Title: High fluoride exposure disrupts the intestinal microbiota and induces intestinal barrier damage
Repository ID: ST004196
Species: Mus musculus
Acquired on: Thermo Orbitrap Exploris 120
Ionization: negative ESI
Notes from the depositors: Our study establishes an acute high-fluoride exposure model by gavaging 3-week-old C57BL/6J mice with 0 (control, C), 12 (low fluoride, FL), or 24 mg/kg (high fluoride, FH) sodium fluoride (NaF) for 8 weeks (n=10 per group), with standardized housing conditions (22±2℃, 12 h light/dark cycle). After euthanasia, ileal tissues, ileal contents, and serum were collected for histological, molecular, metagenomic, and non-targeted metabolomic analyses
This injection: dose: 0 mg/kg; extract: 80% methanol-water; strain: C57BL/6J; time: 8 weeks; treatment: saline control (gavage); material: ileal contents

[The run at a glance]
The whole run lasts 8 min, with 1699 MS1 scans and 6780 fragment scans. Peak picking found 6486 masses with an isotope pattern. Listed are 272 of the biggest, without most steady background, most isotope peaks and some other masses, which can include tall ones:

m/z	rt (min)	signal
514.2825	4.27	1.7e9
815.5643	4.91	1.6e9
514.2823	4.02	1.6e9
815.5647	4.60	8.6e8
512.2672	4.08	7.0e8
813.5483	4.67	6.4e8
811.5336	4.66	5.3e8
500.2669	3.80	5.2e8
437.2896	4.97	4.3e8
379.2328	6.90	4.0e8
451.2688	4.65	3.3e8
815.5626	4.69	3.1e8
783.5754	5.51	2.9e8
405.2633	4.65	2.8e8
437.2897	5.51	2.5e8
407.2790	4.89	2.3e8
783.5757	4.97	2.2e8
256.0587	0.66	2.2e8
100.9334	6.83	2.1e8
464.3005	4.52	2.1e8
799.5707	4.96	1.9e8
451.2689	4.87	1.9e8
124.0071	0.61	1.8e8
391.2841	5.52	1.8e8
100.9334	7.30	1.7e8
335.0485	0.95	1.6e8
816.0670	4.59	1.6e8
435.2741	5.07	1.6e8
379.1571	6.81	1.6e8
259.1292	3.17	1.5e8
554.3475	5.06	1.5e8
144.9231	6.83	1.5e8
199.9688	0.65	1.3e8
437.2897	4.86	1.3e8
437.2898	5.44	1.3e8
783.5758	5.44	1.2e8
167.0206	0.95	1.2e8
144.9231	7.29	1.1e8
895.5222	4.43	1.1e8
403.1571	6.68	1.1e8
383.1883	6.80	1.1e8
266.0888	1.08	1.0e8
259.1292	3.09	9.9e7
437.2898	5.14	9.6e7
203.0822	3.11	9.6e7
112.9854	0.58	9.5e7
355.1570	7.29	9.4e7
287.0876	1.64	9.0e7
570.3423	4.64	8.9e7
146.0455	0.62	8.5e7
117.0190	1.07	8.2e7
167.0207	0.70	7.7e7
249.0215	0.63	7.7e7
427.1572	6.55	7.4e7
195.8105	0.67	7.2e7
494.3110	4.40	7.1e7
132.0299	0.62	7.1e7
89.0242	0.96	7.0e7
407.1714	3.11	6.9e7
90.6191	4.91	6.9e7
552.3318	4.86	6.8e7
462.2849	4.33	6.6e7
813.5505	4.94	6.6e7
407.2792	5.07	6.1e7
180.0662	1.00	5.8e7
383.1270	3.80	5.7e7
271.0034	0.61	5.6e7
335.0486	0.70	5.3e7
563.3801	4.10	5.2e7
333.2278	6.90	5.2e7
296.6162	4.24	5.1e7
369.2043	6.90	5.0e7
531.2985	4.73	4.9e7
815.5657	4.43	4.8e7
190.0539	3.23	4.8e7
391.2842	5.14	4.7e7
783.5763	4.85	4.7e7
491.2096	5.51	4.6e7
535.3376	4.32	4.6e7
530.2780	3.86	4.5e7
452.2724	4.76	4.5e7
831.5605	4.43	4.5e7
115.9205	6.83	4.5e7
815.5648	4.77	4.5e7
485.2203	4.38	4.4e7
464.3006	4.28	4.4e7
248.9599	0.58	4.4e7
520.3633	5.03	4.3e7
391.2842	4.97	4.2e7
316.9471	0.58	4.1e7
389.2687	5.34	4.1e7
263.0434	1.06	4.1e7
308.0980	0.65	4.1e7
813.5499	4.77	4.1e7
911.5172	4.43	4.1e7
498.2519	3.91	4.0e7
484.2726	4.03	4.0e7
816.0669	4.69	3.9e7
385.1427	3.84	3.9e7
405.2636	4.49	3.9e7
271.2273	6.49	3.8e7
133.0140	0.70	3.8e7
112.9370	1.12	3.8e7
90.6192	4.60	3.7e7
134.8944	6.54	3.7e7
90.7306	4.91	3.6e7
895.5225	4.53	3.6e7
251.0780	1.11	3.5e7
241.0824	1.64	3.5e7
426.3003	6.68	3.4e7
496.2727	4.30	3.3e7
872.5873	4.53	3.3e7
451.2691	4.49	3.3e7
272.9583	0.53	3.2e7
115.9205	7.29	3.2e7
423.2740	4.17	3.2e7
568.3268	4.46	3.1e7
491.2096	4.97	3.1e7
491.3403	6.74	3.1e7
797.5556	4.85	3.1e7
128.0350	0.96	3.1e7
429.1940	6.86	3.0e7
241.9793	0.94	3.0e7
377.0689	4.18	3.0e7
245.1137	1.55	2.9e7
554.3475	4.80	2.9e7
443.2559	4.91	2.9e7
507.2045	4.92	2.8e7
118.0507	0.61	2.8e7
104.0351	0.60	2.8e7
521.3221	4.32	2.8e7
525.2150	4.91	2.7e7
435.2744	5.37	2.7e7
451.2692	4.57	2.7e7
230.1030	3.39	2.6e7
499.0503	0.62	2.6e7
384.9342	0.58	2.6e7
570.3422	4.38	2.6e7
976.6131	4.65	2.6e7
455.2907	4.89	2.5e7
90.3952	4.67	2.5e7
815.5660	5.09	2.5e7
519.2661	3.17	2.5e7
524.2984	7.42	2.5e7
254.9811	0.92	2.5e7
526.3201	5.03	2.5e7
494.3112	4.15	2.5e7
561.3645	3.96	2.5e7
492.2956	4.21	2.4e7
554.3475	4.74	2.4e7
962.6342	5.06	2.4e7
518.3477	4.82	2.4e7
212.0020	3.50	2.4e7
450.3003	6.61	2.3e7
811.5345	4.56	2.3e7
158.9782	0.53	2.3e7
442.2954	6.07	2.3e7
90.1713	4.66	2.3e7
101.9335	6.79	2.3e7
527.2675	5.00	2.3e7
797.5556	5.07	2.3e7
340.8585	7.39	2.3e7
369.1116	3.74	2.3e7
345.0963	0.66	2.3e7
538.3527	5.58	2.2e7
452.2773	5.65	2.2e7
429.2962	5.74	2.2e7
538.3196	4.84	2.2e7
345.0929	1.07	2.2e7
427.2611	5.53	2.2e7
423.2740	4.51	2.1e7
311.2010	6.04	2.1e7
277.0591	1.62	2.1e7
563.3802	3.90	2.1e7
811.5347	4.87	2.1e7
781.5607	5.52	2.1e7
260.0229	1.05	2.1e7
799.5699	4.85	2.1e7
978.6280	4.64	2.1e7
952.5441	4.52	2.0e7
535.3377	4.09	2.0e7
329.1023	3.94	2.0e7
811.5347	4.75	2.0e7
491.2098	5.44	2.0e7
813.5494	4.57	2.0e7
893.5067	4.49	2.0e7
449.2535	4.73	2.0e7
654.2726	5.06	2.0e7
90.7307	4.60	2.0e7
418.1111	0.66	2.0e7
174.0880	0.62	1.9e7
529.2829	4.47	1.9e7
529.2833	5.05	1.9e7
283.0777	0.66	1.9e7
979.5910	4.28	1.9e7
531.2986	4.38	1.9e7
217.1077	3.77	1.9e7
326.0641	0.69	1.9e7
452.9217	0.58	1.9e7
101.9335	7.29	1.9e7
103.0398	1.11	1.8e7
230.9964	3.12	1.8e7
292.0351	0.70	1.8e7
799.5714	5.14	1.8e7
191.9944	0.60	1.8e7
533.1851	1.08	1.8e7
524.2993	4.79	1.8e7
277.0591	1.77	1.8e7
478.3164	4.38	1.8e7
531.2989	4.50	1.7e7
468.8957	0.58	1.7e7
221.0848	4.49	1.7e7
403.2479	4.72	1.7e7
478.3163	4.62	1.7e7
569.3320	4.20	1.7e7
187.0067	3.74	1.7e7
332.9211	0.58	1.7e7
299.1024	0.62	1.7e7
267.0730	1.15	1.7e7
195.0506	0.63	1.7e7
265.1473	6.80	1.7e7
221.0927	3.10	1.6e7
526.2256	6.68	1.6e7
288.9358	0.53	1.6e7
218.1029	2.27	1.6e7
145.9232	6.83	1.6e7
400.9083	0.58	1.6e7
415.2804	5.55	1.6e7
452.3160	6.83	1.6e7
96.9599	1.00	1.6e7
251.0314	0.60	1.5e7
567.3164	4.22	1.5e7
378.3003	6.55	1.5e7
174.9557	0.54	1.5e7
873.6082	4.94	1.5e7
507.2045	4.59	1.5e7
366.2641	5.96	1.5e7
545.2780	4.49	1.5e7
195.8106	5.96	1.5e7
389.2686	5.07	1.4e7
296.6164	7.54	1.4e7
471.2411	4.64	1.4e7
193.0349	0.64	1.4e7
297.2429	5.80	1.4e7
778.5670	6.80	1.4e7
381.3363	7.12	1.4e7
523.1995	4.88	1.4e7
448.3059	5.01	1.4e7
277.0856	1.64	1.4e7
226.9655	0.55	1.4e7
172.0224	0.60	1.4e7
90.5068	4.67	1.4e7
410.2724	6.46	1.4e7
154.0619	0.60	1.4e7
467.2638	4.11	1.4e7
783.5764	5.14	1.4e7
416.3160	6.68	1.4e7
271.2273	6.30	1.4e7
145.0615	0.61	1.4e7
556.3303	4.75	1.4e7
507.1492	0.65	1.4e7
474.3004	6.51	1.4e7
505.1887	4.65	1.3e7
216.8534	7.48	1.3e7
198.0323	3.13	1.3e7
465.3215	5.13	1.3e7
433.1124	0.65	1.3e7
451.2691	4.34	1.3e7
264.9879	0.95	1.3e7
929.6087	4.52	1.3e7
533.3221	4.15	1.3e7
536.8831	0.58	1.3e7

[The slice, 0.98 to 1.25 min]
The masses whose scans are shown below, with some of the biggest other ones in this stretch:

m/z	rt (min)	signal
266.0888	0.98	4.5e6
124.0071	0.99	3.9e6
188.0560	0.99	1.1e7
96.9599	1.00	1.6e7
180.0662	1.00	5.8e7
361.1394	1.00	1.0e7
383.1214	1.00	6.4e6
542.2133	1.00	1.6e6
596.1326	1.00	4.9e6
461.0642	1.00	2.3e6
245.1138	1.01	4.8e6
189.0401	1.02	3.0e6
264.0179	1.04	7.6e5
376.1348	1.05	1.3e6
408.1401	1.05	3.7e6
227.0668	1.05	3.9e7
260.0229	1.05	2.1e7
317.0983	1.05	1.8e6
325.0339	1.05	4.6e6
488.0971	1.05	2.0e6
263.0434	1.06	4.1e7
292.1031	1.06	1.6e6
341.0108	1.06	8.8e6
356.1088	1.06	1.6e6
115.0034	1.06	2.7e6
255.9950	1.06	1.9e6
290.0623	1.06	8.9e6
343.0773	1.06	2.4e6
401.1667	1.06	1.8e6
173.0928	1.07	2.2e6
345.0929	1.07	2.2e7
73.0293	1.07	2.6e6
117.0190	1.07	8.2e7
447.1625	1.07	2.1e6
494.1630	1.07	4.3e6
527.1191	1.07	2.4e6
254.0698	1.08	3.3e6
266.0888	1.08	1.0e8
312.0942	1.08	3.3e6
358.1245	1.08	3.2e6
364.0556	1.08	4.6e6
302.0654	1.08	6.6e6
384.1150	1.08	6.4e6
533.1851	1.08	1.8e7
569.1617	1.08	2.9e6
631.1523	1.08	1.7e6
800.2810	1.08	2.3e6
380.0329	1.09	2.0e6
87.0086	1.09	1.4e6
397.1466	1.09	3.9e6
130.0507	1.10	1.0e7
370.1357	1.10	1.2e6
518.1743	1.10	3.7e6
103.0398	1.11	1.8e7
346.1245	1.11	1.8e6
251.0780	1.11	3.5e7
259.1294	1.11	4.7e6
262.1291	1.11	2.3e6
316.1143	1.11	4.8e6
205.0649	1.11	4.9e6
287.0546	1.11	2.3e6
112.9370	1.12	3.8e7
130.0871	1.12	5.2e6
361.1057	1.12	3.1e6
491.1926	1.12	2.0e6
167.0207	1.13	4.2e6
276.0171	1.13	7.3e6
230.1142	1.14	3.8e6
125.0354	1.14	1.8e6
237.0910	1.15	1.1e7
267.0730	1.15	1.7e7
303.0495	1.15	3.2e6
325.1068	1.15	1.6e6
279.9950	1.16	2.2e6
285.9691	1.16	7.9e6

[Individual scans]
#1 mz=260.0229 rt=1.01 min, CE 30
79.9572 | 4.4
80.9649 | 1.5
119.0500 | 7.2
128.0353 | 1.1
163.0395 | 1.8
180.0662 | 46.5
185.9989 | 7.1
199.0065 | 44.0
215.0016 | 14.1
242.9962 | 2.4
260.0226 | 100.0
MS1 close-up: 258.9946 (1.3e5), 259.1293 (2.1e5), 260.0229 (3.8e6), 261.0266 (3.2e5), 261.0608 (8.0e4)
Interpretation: The ion is C9H10NO6S-.
Assigned peaks:
- 119.0500 C8H7O-
- 180.0662 C9H10NO3- loss of SO3
- 185.9989 C7H6O4S-•
- 199.0065 C8H7O4S- loss of CH3NO2
- 215.0016 C8H7O5S- loss of CH3NO
- 242.9962 C9H7O6S- loss of NH3
- 260.0226 C9H10NO6S- (precursor)

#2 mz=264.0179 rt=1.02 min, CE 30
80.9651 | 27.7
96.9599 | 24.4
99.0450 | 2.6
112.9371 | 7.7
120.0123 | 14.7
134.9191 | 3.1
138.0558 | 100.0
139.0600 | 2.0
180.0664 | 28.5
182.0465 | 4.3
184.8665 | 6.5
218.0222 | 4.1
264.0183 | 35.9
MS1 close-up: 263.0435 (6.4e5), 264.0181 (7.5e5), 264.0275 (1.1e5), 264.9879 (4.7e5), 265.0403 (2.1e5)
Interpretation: Tentative formulas, best first: C8H10NO7S- 0.84. Top candidate: [M-H]- of C8H11NO7S. Under C8H10NO7S-: assigned ions: 138.0558 C7H8NO2-, 120.0123 C3H6NO2S-, 96.9599 HO4S-, 80.9651 HO3S-.

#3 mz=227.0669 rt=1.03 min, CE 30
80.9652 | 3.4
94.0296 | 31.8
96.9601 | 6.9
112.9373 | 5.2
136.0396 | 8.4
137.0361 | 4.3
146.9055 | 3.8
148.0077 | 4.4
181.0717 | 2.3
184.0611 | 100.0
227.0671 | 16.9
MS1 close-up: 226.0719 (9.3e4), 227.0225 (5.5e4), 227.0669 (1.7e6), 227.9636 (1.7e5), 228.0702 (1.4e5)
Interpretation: [M-H]- of C9H12N2O5: deoxyuridine, O=c1ccn(C2CC(O)C(CO)O2)c(=O)[nH]1.
Assigned peaks:
- 94.0296 C5H4NO-
- 136.0396 C7H6NO2- loss of C2H5NO3
- 137.0361 C6H5N2O2- loss of C3H6O3
- 184.0611 C8H10NO4- loss of HNCO
- 227.0671 C9H11N2O5- (precursor)
Possible structures for C9H12N2O5 [M-H]- (probability):
- deoxyuridine, O=c1ccn(C2CC(O)C(CO)O2)c(=O)[nH]1 (0.90)
- not listed (0.10)

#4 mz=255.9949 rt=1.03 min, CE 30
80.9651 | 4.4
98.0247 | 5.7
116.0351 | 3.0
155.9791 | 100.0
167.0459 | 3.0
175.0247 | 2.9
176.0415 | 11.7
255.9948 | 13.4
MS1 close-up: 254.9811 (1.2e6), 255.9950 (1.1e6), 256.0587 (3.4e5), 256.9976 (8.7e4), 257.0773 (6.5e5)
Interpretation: Likely formula C6H11NO6S2 ([M-H]-, ion C6H10NO6S2-).
Assigned peaks:
- 80.9651 HO3S-
- 98.0247 C4H4NO2-
- 155.9791 C2H6NO3S2-
- 255.9948 C6H10NO6S2- (precursor)
Possible structures for C6H11NO6S2 [M-H]- (probability):
- O=C(O)CCC(=O)NCCSS(=O)(=O)O (in silico) (0.23)
- not listed (0.77)

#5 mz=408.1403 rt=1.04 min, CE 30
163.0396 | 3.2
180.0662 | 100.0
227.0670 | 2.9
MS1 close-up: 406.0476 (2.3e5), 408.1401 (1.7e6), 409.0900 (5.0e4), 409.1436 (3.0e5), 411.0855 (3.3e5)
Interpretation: Tentative composition C18H22N3O8-.
Assigned peaks:
- 180.0662 C9H10NO3-

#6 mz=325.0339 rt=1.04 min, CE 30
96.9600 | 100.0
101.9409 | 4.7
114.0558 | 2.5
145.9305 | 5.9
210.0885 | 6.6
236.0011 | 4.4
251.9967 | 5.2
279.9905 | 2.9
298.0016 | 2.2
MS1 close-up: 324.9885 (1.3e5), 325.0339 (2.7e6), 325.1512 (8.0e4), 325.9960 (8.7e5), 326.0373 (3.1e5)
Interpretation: Tentative composition C9H13N2O9S-.
Assigned peaks:
- 96.9600 HO4S-
Possible structures for C9H14N2O9S [M-H]- (probability):
- O=C1CCN(C2OC(COS(=O)(=O)O)C(O)C2O)C(=O)N1 (in silico) (0.12)
- not listed (0.88)

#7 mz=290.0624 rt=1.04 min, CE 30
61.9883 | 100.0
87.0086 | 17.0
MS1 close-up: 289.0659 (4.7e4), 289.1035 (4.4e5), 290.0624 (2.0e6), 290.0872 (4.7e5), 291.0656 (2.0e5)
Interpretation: Appears at about the same time as scan 3, and together they fit one molecule, C9H12N2O5, as [M-H]- there and [M+NO3]- here. The ion is then C9H12N3O8-.
Assigned peaks:
- 87.0086 C3H3O3-

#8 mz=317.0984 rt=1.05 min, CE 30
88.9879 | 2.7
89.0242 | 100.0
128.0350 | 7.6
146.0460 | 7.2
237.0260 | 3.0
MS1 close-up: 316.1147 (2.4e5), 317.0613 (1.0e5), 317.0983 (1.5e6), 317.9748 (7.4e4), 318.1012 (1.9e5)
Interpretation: Tentative composition C12H17N2O8-.
Assigned peaks:
- 89.0242 C3H5O3-
- 128.0350 C5H6NO3-
- 146.0460 C5H8NO4-

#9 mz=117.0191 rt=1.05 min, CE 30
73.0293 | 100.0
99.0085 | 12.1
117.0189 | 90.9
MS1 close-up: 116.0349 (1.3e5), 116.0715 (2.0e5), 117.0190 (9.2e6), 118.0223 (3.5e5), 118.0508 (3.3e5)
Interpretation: The ion is C4H5O4-.
Assigned peaks:
- 73.0293 C3H5O2- loss of CO2
- 99.0085 C4H3O3- loss of H2O
- 117.0189 C4H5O4- (precursor)

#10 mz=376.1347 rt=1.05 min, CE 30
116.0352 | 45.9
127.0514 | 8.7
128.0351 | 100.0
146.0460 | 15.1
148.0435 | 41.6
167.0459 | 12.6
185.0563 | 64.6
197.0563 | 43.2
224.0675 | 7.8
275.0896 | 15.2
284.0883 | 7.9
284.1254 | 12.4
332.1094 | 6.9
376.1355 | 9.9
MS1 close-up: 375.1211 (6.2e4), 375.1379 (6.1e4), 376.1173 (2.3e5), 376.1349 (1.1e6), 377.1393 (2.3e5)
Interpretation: Likely formula C14H23N3O9 ([M-H]-, ion C14H22N3O9-).
Assigned peaks:
- 116.0352 C4H6NO3-
- 127.0514 C5H7N2O2-
- 128.0351 C5H6NO3-
- 146.0460 C5H8NO4-
- 167.0459 C7H7N2O3-
- 185.0563 C7H9N2O4-
- 197.0563 C8H9N2O4-
- 224.0675 C9H10N3O4-
- 275.0896 C13H13N3O4-•
- 284.0883 C11H14N3O6- loss of C3H8O3
- 284.1254 C12H18N3O5- loss of C2H4O4
- 332.1094 C12H18N3O8- loss of C2H4O
- 376.1355 C14H22N3O9- (precursor)

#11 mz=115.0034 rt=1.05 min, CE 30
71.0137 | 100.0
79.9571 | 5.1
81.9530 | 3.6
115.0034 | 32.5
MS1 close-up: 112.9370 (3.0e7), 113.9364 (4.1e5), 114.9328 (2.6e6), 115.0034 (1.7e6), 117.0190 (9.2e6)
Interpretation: The ion is C4H3O4-. Possibly formed in the source.
Assigned peaks:
- 71.0137 C3H3O2- loss of CO2
- 115.0034 C4H3O4- (precursor)

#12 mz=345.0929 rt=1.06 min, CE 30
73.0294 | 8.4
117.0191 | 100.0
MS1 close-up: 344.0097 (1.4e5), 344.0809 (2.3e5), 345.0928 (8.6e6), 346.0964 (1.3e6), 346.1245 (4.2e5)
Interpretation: Unassigned.

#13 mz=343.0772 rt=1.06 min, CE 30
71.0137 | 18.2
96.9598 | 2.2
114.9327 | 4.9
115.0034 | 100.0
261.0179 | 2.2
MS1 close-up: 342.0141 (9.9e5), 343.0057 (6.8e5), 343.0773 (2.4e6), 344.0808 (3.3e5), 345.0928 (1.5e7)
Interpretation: No annotation.

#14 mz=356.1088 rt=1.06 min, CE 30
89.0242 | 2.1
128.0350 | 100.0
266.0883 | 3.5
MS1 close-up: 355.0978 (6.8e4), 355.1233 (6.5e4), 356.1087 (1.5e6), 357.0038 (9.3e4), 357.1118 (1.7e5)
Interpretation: Tentative formulas, best first: C14H18N3O8- 0.80. Top candidate: [M-H]- of C14H19N3O8.

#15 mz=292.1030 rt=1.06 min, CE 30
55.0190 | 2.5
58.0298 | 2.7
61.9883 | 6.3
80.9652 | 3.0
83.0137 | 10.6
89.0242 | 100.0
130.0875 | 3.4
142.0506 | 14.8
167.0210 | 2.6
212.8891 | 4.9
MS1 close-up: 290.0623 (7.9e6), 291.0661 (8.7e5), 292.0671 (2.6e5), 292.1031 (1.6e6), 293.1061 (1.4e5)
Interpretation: Likely formula C11H19NO8 ([M-H]-, ion C11H18NO8-). Class: Organooxygen compounds.
Assigned peaks:
- 83.0137 C4H3O2-
- 89.0242 C3H5O3-
- 142.0506 C6H8NO3-
Possible structures for C11H19NO8 [M-H]- (probability):
- N-Acetylmuramic acid, CC(=O)NC(C=O)C(OC(C)C(=O)O)C(O)C(O)CO (0.75)
- CC(=O)OC1OC(CO)C(O)C(OC(C)C(=O)O)C1N (0.03)
- not listed (0.22)

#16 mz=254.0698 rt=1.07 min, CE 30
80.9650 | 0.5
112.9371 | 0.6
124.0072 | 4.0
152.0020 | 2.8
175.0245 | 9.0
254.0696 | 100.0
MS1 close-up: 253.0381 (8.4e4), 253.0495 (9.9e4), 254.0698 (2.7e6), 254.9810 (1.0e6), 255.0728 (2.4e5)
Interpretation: [M-H]- of C8H17NO6S, probably CC(C)(CO)C(O)C(=O)NCCS(=O)(=O)O. Class: Fatty Acyls.
Assigned peaks:
- 80.9650 HO3S-
- 124.0072 C2H6NO3S- taurine
- 152.0020 C3H6NO4S-
- 175.0245 C6H7O6-
- 254.0696 C8H16NO6S- (precursor)
Possible structures for C8H17NO6S [M-H]- (probability):
- CC(C)(CO)C(O)C(=O)NCCS(=O)(=O)O (0.77)
- not listed (0.23)

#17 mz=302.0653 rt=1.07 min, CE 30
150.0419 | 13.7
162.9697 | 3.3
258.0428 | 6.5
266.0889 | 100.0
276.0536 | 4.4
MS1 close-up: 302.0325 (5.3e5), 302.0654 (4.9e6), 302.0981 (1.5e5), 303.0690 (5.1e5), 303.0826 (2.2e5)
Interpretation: Tentatively 2'-Deoxyguanosine, N=c1nc(O)c2ncn(C3CC(O)C(CO)O3)c2[nH]1 (C10H13N5O4, [M+Cl]-). Class: Purine nucleosides.
Assigned peaks:
- 150.0419 C5H4N5O-
- 266.0889 C10H12N5O4- loss of HCl
Possible structures for C10H13N5O4 [M+Cl]- (probability):
- 2'-Deoxyguanosine, N=c1nc(O)c2ncn(C3CC(O)C(CO)O3)c2[nH]1 (0.64)
- not listed (0.36)

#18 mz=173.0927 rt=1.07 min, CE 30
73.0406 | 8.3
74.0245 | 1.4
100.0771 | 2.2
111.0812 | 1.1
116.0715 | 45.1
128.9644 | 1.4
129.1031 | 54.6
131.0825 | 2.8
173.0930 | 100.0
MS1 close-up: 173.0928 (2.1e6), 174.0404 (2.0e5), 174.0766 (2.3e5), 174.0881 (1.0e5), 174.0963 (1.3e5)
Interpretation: [M-H]- of C7H14N2O3; a weak lead is Gly-Val, CC(C)C(NC(=O)CN)C(=O)O or something close to it. Class: Carboxylic acids and derivatives.
Assigned peaks:
- 73.0406 C2H5N2O-
- 100.0771 C5H10NO- loss of C2H3NO2
- 116.0715 C5H10NO2- loss of C2H3NO
- 129.1031 C6H13N2O- loss of CO2
- 131.0825 C5H11N2O2- loss of C2H2O
- 173.0930 C7H13N2O3- (precursor)

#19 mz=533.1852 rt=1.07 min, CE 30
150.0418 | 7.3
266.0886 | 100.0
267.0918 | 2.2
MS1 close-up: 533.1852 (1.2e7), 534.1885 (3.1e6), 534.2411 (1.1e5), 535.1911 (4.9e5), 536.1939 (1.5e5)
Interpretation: Elutes with scan 17, and the two masses fit one molecule, C10H13N5O4, as [M+Cl]- there and [2M-H]- here. The ion is then C20H25N10O8-.
Assigned peaks:
- 150.0418 C5H4N5O-
- 266.0886 C10H12N5O4-

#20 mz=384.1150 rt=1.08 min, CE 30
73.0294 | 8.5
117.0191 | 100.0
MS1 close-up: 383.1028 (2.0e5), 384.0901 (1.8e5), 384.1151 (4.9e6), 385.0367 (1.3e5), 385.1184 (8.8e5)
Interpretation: Tentative formulas, best first: C14H26NO7S2- 0.14; C13H22NO12- 0.11.

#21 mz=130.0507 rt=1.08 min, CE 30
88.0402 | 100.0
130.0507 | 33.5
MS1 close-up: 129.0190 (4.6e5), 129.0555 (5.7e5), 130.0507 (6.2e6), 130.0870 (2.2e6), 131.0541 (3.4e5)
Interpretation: Likely formula C5H9NO3 ([M-H]-, ion C5H8NO3-). Class: Carboxylic acids and derivatives. This scan alone may not settle the call.
Assigned peaks:
- 88.0402 C3H6NO2- loss of C2H2O
- 130.0507 C5H8NO3- (precursor)
Possible structures for C5H9NO3 [M-H]- (probability):
- N-acetylalanine, CC(=O)NC(C)C(=O)O (0.37)
- 2-(1-hydroxyethenylamino)propanoic acid, C=C(O)NC(C)C(=O)O (0.10)
- N-Acetyl-beta-alanine, CC(=O)NCCC(=O)O (0.09)
- not listed (0.44)

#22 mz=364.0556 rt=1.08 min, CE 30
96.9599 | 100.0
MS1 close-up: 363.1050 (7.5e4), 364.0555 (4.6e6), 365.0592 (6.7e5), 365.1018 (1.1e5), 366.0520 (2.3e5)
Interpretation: Likely inorganic or metal-containing ion. This scan alone may not settle the call.

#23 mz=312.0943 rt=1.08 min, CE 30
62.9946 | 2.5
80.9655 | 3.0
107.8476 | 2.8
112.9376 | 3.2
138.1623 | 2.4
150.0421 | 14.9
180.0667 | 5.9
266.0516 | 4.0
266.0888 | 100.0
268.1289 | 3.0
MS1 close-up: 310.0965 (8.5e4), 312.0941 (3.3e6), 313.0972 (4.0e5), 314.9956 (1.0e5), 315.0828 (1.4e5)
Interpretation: Comes out with scan 17, and the two masses fit one molecule, C10H13N5O4, as [M+Cl]- there and [M+HCOO]- here. So this ion is probably C11H14N5O6-.
Assigned peaks:
- 150.0421 C5H4N5O-
- 180.0667 C9H10NO3-
- 266.0516 C9H8N5O5- loss of C2H6O
- 266.0888 C10H12N5O4- loss of CH2O2

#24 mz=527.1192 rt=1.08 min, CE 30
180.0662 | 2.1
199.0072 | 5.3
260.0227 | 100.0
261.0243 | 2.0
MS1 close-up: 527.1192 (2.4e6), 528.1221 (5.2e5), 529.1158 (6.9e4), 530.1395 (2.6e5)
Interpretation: Unknown.

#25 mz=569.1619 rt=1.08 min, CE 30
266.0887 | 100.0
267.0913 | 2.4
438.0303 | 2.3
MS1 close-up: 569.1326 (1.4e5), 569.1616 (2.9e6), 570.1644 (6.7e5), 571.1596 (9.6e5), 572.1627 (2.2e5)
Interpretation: The ion is C20H26ClN10O8-. This ion alone may not settle the call.

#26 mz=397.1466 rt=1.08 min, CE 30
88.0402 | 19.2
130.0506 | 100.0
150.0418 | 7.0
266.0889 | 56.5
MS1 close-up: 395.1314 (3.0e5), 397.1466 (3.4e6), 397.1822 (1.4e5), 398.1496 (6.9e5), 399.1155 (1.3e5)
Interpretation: Unknown.

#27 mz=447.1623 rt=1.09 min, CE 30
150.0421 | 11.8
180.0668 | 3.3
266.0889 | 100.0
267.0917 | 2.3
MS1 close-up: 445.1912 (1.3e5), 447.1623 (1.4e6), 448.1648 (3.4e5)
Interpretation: No annotation.

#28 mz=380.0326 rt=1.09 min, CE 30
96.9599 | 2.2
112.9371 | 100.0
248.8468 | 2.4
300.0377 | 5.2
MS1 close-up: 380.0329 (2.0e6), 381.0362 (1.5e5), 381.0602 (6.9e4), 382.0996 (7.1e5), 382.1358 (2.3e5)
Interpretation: Likely inorganic or metal-containing ion.

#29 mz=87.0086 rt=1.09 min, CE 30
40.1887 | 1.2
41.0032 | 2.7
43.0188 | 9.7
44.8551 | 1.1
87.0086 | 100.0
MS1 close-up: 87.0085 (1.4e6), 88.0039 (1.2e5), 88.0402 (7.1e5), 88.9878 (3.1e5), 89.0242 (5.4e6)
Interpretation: The ion is C3H3O3-.
Assigned peaks:
- 41.0032 C2HO- loss of CH2O2
- 43.0188 C2H3O- loss of CO2
- 87.0086 C3H3O3- (precursor)

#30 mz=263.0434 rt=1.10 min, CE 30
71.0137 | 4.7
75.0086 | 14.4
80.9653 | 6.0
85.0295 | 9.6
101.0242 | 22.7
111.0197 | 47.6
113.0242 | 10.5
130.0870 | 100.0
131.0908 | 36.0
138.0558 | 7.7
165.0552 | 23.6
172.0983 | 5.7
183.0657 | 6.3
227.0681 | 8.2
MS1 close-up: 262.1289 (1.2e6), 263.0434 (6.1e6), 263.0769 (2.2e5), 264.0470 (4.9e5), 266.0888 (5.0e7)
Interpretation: Appears at about the same time as scan 3, and together they fit one molecule, C9H12N2O5, as [M-H]- there and [M+Cl]- here. [M+Cl]- of C9H12N2O5, probably deoxyuridine, O=c1ccn(C2CC(O)C(CO)O2)c(=O)[nH]1.
Assigned peaks:
- 71.0137 C3H3O2-
- 75.0086 C2H3O3-
- 85.0295 C4H5O2-
- 101.0242 C4H5O3-
- 111.0197 C4H3N2O2- from *n1ccc(=O)[nH]c1=O
- 130.0870 C6H12NO2-
- 138.0558 C7H8NO2-
- 165.0552 C9H9O3- loss of H3ClN2O2
- 183.0657 C9H11O4- loss of HClN2O
Possible structures for C9H12N2O5 [M+Cl]- (probability):
- deoxyuridine, O=c1ccn(C2CC(O)C(CO)O2)c(=O)[nH]1 (0.71)
- O=c1ccn(C2COC(CO)C2O)c(=O)[nH]1 (0.04)
- CC1OC(n2ccc(=O)[nH]c2=O)C(O)C1O (0.03)
- not listed (0.22)

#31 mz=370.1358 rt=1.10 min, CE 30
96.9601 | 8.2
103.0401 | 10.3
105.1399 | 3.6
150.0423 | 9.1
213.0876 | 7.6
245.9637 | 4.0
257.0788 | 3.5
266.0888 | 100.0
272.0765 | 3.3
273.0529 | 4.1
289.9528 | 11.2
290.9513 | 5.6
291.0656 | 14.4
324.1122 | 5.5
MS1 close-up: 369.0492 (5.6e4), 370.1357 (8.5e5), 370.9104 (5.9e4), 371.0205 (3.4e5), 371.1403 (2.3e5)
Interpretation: Tentative formulas, best first: C14H28NO6S2- 0.21.

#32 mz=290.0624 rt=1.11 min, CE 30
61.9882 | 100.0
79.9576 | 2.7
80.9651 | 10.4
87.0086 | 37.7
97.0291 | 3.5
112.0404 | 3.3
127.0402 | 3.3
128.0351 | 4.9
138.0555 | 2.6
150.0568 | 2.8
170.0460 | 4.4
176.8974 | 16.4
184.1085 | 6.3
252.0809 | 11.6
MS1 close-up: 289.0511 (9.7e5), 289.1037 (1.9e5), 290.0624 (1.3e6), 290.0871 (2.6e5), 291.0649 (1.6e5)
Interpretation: Elutes with scan 3, and together they fit one molecule, C9H12N2O5, as [M-H]- there and [M+NO3]- here. That would make the ion C9H12N3O8-.
Assigned peaks:
- 87.0086 C3H3O3-
- 128.0351 C5H6NO3-
- 170.0460 C7H8NO4-

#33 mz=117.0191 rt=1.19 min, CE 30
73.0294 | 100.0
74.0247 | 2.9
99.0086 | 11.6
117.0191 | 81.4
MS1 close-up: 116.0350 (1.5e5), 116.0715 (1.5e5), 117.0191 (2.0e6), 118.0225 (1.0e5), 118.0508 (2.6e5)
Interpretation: The ion is C4H5O4-.
Assigned peaks:
- 73.0294 C3H5O2- loss of CO2
- 99.0086 C4H3O3- loss of H2O
- 117.0191 C4H5O4- (precursor)

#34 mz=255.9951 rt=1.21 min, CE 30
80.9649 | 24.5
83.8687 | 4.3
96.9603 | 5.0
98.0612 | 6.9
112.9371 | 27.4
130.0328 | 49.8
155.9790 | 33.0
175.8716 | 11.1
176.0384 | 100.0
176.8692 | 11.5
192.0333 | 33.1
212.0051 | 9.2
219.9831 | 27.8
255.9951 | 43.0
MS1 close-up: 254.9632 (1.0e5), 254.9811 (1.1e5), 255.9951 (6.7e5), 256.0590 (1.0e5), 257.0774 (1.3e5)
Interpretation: Likely formula C6H11NO6S2 ([M-H]-, ion C6H10NO6S2-).
Assigned peaks:
- 80.9649 HO3S-
- 96.9603 HO4S-
- 98.0612 C5H8NO-
- 112.9371 HO3S2-
- 130.0328 C5H8NOS-
- 155.9790 C2H6NO3S2-
- 176.0384 C6H10NO3S- loss of SO3
- 192.0333 C6H10NO4S- loss of O2S
- 212.0051 C5H10NO4S2- loss of CO2
- 255.9951 C6H10NO6S2- (precursor)

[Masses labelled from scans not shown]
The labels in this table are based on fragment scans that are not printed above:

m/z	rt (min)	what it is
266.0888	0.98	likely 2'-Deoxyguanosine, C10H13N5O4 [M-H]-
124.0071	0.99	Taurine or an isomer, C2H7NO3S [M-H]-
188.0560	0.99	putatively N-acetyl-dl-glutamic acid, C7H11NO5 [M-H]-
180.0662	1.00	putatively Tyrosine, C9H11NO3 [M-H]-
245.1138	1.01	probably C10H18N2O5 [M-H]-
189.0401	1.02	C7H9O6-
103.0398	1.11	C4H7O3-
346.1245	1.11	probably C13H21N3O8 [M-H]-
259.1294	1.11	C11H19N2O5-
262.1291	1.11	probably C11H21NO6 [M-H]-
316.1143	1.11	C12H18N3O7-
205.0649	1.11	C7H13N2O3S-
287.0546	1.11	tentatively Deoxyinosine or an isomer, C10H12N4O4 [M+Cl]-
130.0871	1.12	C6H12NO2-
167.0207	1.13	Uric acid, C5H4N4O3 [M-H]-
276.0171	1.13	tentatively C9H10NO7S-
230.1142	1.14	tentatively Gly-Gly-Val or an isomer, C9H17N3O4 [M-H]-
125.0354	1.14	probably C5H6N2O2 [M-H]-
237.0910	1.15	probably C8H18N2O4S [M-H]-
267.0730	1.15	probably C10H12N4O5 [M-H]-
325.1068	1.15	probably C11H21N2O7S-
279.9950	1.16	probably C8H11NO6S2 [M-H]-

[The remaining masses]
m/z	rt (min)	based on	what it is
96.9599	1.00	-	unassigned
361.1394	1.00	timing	probably [2M-H]- of the molecule that gives 180.0662 (putatively Tyrosine)
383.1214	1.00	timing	probably [2M+Na-2H]- of the molecule that gives 180.0662 (putatively Tyrosine)
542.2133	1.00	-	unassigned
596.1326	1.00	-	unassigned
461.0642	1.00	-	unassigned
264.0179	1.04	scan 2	unassigned
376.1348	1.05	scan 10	probably C14H23N3O9 [M-H]-
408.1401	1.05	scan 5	tentatively C18H22N3O8-
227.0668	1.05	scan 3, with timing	probably [M-H]- of the molecule that gives 263.0434 (likely deoxyuridine)
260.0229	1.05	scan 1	C9H10NO6S-
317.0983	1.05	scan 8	tentatively C12H17N2O8-
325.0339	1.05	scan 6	tentatively C9H13N2O9S-
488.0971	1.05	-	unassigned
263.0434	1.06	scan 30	likely deoxyuridine, C9H12N2O5 [M+Cl]-
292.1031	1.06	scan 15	probably C11H19NO8 [M-H]-
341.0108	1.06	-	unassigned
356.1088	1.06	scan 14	unassigned
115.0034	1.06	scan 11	C4H3O4-
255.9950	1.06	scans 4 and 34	probably C6H11NO6S2 [M-H]-
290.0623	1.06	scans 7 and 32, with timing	probably [M+NO3]- of the molecule that gives 263.0434 (likely deoxyuridine)
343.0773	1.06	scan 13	unassigned
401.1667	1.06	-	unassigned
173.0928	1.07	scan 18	tentatively Gly-Val or an isomer, C7H14N2O3 [M-H]-
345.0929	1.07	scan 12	unassigned
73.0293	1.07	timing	probably an in-source fragment of the molecule that gives 117.0190 (C4H5O4-)
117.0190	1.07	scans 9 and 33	C4H5O4-
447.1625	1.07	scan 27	unassigned
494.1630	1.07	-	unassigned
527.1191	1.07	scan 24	unassigned
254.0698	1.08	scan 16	likely CC(C)(CO)C(O)C(=O)NCCS(=O)(=O)O, C8H17NO6S [M-H]-
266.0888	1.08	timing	probably [M-H]- of the molecule that gives 302.0654 (tentatively 2'-Deoxyguanosine)
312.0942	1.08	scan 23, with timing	probably [M+HCOO]- of the molecule that gives 302.0654 (tentatively 2'-Deoxyguanosine)
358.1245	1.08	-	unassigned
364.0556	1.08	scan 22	probably an inorganic or metal-containing ion
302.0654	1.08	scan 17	tentatively 2'-Deoxyguanosine, C10H13N5O4 [M+Cl]-
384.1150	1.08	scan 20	unassigned
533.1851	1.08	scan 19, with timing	probably [2M-H]- of the molecule that gives 302.0654 (tentatively 2'-Deoxyguanosine)
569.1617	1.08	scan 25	probably C20H26ClN10O8-
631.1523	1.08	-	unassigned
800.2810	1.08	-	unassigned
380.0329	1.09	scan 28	probably an inorganic or metal-containing ion
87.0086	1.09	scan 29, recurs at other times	C3H3O3- (perhaps background, or a peak's tail)
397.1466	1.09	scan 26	unassigned
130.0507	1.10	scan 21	probably C5H9NO3 [M-H]-
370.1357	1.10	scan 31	unassigned
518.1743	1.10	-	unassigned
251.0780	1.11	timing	probably [M-H]- of the molecule that gives 287.0546 (tentatively Deoxyinosine or an isomer)
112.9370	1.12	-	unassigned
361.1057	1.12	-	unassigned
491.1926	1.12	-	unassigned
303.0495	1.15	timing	probably [M+Cl]- of the molecule that gives 267.0730 (C10H12N4O5)
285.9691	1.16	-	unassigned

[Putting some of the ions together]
- At 1.00 min, 3 masses probably come from one molecule, putatively Tyrosine (C9H11NO3): 180.0662 [M-H]-, 361.1394 [2M-H]- and 383.1214 [2M+Na-2H]-.
- At 1.06 min, 3 masses probably come from one molecule, likely deoxyuridine (C9H12N2O5): 263.0434 [M+Cl]-, 227.0668 [M-H]- and 290.0623 [M+NO3]-.
- At 1.08 min, 4 masses probably come from one molecule, tentatively 2'-Deoxyguanosine (C10H13N5O4): 302.0654 [M+Cl]-, 266.0888 [M-H]-, 312.0942 [M+HCOO]- and 533.1851 [2M-H]-.
- At 1.11 min, 2 masses probably come from one molecule, tentatively Deoxyinosine or an isomer (C10H12N4O4): 287.0546 [M+Cl]- and 251.0780 [M-H]-.
- At 1.15 min, 2 masses probably come from one molecule, C10H12N4O5: 267.0730 [M-H]- and 303.0495 [M+Cl]-.